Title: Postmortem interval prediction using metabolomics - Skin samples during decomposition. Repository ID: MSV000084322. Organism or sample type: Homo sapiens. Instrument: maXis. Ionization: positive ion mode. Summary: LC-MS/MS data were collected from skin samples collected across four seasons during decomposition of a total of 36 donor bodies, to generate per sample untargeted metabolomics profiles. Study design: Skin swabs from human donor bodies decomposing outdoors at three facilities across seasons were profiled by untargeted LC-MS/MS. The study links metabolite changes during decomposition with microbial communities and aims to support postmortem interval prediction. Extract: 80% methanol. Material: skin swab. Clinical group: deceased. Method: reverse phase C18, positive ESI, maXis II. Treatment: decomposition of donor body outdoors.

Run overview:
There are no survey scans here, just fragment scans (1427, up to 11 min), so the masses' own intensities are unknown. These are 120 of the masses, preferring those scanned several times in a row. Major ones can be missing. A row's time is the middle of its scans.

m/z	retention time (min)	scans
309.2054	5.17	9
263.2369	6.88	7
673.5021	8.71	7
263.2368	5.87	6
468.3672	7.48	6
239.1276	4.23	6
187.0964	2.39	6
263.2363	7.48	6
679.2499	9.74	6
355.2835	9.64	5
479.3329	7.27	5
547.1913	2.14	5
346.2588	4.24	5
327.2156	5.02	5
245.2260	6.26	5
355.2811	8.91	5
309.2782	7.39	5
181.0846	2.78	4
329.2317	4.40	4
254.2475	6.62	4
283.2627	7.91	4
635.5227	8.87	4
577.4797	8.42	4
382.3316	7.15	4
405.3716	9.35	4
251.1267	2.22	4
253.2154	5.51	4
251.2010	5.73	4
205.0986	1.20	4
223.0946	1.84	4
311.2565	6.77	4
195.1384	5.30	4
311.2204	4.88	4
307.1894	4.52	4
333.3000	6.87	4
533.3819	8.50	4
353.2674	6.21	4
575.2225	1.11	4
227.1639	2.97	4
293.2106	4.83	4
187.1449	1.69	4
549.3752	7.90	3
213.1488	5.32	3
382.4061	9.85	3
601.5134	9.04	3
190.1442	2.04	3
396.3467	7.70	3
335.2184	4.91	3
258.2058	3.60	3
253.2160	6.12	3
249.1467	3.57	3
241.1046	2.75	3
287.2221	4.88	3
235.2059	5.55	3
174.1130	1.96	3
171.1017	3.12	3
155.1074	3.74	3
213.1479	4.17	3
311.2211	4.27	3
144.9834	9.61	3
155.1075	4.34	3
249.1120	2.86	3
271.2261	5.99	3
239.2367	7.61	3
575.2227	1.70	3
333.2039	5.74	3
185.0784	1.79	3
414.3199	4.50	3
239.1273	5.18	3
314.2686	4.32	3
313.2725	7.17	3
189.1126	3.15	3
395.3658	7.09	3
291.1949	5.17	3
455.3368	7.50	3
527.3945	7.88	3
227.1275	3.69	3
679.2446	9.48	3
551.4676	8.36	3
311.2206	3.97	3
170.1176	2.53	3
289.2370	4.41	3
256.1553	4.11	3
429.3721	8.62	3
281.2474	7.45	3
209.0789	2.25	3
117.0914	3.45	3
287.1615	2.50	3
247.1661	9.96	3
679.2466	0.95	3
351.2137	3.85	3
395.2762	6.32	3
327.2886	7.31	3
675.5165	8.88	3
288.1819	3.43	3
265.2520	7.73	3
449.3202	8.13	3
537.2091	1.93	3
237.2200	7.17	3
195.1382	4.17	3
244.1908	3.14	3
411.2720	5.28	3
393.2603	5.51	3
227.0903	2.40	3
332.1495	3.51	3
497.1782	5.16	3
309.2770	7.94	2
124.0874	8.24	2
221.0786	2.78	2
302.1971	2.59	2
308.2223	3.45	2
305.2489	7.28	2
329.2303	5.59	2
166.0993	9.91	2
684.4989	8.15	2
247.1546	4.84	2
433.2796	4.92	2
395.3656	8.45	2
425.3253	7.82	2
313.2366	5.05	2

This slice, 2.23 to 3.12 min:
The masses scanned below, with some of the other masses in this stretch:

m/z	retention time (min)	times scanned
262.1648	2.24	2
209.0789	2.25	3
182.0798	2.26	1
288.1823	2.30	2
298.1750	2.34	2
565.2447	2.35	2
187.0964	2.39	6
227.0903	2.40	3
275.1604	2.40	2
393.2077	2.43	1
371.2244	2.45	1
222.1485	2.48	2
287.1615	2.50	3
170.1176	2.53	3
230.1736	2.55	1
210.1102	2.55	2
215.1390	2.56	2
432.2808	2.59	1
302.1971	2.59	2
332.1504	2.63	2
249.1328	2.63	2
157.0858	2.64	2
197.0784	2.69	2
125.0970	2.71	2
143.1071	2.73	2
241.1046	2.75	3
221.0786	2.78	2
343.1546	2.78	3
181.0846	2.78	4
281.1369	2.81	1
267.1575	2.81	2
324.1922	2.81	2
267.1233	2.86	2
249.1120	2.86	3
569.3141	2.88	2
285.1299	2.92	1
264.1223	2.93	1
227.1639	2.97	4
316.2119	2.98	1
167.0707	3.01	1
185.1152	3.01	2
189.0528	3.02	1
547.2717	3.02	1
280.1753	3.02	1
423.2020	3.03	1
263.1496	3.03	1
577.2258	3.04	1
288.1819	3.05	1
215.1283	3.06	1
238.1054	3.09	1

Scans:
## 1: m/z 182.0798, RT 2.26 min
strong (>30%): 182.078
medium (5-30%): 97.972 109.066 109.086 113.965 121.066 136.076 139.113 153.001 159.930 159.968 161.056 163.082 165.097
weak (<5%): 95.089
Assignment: Tentative composition C7H13NNaO3+. Another ion of the same compound would help confirm this.

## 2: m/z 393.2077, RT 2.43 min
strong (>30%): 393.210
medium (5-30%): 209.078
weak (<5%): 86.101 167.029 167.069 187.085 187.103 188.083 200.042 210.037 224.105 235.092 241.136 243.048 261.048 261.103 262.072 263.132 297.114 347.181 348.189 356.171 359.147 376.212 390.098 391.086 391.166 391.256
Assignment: The ion is C16H34NaO9+. Another ion of the same compound would help confirm this.

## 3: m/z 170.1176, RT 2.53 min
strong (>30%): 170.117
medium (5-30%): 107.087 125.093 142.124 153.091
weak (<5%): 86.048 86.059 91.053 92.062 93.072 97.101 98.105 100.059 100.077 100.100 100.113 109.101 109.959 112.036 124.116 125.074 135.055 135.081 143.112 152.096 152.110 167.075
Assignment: The ion is C9H16NO2+.
Peak assignments:
- 170.117 precursor
- 153.091 C9H13O2+
- 142.124 C8H16NO+
- 135.081 C9H11O+
- 109.101 C8H13+
- 107.087 C8H11+
- 100.113 C6H14N+
- 100.077 C5H10NO+
- 97.101 C7H13+
- 91.053 C7H7+
- 86.059 C4H8NO+

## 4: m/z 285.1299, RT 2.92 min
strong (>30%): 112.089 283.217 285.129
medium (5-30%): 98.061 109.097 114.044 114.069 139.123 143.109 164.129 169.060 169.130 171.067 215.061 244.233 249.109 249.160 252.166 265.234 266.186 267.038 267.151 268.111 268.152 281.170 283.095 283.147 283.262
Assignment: Losses from the precursor: 2 H2O to 249.109, C6H8O6 to 109.097. Formula: undetermined. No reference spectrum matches.

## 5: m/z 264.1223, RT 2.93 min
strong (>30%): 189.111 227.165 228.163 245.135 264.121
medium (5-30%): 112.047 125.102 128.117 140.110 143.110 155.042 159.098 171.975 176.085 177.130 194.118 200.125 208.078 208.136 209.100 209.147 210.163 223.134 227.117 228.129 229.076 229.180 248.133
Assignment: Tentative composition C12H19NNaO4+. Another ion of the same compound would help confirm this. Some main peaks are unassigned, so the spectrum may be mixed.

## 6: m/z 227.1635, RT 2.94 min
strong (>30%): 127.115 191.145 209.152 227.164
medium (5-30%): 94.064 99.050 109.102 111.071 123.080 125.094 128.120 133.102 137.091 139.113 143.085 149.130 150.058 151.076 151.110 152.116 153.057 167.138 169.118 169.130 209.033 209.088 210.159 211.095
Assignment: Tentative composition C13H23O3+.

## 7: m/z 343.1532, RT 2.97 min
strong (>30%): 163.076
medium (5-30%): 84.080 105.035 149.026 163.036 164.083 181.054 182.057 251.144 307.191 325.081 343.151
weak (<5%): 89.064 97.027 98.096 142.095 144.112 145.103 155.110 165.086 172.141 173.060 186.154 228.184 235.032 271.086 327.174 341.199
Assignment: [M+H]+ of C20H22O5; probably Di(propylene glycol) dibenzoate, CC(COCC(C)OC(=O)c1ccccc1)OC(=O)c1ccccc1 or a near isomer.
Peak assignments:
- 343.151 precursor
- 251.144 C18H19O+
- 173.060 C11H9O2+
- 163.076 C10H11O2+
- 105.035 C7H5O+
- 97.027 C5H5O2+
Chance of each structure for C20H22O5 [M+H]+:
- Di(propylene glycol) dibenzoate, CC(COCC(C)OC(=O)c1ccccc1)OC(=O)c1ccccc1: 43%
- 2-(2-benzoyloxypropoxy)propyl benzoate, CC(COC(=O)c1ccccc1)OCC(C)OC(=O)c1ccccc1: 10%
- 3-(3-benzoyloxypropoxy)propyl benzoate, O=C(OCCCOCCCOC(=O)c1ccccc1)c1ccccc1: 7%
- not listed: 40%

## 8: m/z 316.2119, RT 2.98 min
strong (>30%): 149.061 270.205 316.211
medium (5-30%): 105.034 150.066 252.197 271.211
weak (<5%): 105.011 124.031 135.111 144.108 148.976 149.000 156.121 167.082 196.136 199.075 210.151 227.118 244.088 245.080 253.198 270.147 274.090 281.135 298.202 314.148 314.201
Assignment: Tentative composition C16H30NO5+.
Peak assignments:
- 316.211 precursor
- 270.205 C15H28NO3+
- 252.197 C15H26NO2+
- 210.151 C12H20NO2+
- 149.061 C9H9O2+
- 105.034 C7H5O+

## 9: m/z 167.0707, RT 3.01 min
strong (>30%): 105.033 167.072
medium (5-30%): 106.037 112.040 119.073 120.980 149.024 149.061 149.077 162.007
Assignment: Tentatively 2-Hydroxyethyl benzoate, O=C(OCCO)c1ccccc1 (C9H10O3, [M+H]+). This scan alone may not settle the call.
Peak assignments:
- 167.072 precursor
- 149.061 C9H9O2+
- 105.033 C7H5O+
Chance of each structure for C9H10O3 [M+H]+:
- 2-Hydroxyethyl benzoate, O=C(OCCO)c1ccccc1: 64%
- not listed: 36%

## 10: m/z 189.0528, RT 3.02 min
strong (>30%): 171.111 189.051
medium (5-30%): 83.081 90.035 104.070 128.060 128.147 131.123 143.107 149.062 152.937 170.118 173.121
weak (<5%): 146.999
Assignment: Elutes with scan 9, and together they fit one molecule, C9H10O3, as [M+H]+ there and [M+Na]+ here. The ion is then C9H10NaO3+.

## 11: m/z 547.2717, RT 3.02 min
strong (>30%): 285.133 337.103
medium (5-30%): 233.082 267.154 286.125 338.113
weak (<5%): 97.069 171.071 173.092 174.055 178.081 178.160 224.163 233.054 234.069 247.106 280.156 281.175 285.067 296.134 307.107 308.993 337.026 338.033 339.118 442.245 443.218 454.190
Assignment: Tentatively the lipid MG 9:1;O2 (C12H22O6, [2M+Na]+). Another ion of the same compound would help confirm this.
Peak assignments:
- 233.082 C13H13O4+

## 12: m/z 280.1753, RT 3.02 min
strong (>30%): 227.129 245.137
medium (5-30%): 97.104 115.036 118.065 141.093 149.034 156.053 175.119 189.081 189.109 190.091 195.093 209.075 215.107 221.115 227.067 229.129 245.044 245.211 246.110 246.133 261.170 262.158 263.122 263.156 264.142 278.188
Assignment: Appears at about the same time as scan 11, and together they fit one molecule, C12H22O6, as [2M+Na]+ there and [M+NH4]+ here. Tentatively the lipid MG 9:1;O2 (C12H22O6, [M+NH4]+).
Peak assignments:
- 264.142 C11H22NO6+
- 246.133 C11H20NO5+
- 245.137 C12H21O5+
- 227.129 C12H19O4+

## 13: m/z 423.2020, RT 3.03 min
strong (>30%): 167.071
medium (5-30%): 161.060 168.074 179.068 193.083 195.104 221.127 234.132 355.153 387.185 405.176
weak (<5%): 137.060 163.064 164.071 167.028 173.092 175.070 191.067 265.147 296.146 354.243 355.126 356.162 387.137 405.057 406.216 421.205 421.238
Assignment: Tentative composition C22H31O8+.
Peak assignments:
- 387.185 C22H27O6+
- 355.153 C21H23O5+
- 179.068 C10H11O3+
- 167.071 C9H11O3+
- 161.060 C10H9O2+
Chance of each structure for C22H30O8 [M+H]+:
- 5,5'-Dimethoxysecoisolariciresinol, COc1cc(CC(CO)C(CO)Cc2cc(OC)c(O)c(OC)c2)cc(OC)c1O: 29%
- not listed: 71%

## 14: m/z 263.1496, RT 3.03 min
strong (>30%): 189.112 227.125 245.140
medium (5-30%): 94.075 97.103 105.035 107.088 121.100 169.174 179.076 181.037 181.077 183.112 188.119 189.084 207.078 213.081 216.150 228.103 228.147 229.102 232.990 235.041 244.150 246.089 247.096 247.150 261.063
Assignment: Comes out with scan 11, and the two masses fit one molecule, C12H22O6, as [2M+Na]+ there and [M+H]+ here. That would make the ion C12H23O6+.

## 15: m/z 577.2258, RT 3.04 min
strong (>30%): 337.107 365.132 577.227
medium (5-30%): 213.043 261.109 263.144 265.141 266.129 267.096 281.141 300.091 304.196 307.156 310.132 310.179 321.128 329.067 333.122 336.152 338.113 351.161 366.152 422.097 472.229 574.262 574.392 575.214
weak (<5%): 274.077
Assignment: Likely formula C27H38O12 ([M+Na]+, ion C27H38NaO12+). Another ion of the same compound would help confirm this.
Peak assignments:
- 577.227 precursor
- 321.128 C15H22NaO6+
- 307.156 C17H23O5+
- 281.141 C15H21O5+
- 263.144 C19H19O+
- 261.109 C13H18NaO4+

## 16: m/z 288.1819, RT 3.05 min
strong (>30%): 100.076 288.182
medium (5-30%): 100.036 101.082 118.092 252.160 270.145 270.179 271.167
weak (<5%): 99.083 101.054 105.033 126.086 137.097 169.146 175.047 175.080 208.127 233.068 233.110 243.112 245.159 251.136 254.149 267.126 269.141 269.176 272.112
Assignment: Tentative composition C14H26NO5+. This scan alone may not settle the call.
Peak assignments:
- 288.182 precursor
- 252.160 C14H22NO3+
- 100.076 C5H10NO+

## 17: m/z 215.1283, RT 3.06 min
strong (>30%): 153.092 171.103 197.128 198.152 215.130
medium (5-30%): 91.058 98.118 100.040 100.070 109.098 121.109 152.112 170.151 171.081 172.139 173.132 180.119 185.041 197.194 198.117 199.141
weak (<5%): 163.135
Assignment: Tentative composition C11H19O4+. This scan alone may not settle the call. Some main peaks are unassigned, so the spectrum may be mixed.

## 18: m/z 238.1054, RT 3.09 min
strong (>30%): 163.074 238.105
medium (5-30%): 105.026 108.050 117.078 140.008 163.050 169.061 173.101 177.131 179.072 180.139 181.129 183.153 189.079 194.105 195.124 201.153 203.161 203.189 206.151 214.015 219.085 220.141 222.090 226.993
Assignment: Tentative composition C10H17NNaO4+. Another ion of the same compound would help confirm this.

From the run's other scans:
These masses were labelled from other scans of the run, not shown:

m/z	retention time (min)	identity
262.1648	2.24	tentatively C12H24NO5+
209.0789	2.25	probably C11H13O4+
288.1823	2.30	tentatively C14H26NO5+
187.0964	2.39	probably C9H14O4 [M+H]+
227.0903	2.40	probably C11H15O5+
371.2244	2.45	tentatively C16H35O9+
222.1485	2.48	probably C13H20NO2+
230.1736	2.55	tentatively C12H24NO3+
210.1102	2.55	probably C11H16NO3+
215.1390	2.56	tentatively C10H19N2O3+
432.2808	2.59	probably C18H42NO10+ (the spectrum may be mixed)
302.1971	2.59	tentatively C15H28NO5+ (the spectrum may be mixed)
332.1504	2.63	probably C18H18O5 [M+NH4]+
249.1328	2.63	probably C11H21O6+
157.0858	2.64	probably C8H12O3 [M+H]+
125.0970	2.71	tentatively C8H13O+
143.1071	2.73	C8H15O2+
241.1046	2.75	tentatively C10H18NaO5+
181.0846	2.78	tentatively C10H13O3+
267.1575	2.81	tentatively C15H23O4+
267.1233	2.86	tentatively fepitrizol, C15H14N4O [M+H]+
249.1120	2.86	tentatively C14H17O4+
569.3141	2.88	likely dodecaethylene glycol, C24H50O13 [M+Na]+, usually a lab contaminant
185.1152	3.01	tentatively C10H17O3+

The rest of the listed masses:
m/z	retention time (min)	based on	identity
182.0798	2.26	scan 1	tentatively C7H13NNaO3+
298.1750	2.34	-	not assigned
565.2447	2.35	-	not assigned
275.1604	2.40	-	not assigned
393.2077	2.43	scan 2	probably C16H34NaO9+
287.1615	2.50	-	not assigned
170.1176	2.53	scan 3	C9H16NO2+
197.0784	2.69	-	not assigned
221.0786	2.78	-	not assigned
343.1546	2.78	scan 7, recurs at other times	likely Di(propylene glycol) dibenzoate or an isomer, C20H22O5 [M+H]+, usually a lab contaminant (perhaps background, or a peak's tail)
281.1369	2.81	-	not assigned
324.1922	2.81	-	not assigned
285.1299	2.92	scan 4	not assigned
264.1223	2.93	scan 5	tentatively C12H19NNaO4+ (the spectrum may be mixed)
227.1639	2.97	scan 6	tentatively C13H23O3+
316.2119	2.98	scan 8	tentatively C16H30NO5+
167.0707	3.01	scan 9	tentatively 2-Hydroxyethyl benzoate, C9H10O3 [M+H]+, usually a lab contaminant
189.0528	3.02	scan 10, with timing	probably [M+Na]+ of the molecule that gives 167.0707 (tentatively 2-Hydroxyethyl benzoate), usually a lab contaminant
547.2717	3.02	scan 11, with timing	probably [2M+Na]+ of the molecule that gives 280.1753 (tentatively MG 9:1;O2)
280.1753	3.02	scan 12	tentatively MG 9:1;O2, C12H22O6 [M+NH4]+
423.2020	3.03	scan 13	tentatively C22H31O8+
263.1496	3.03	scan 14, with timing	probably [M+H]+ of the molecule that gives 280.1753 (tentatively MG 9:1;O2)
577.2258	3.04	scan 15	probably C27H38O12 [M+Na]+
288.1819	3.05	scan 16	tentatively C14H26NO5+
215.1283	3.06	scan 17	tentatively C11H19O4+ (the spectrum may be mixed)
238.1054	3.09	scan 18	tentatively C10H17NNaO4+

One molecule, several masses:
- At 3.01 min, 2 masses probably come from one molecule, tentatively 2-Hydroxyethyl benzoate (C9H10O3), usually a lab contaminant: 167.0707 [M+H]+ and 189.0528 [M+Na]+.
- At 3.02 min, 3 masses probably come from one molecule, tentatively MG 9:1;O2 (C12H22O6): 280.1753 [M+NH4]+, 263.1496 [M+H]+ and 547.2717 [2M+Na]+.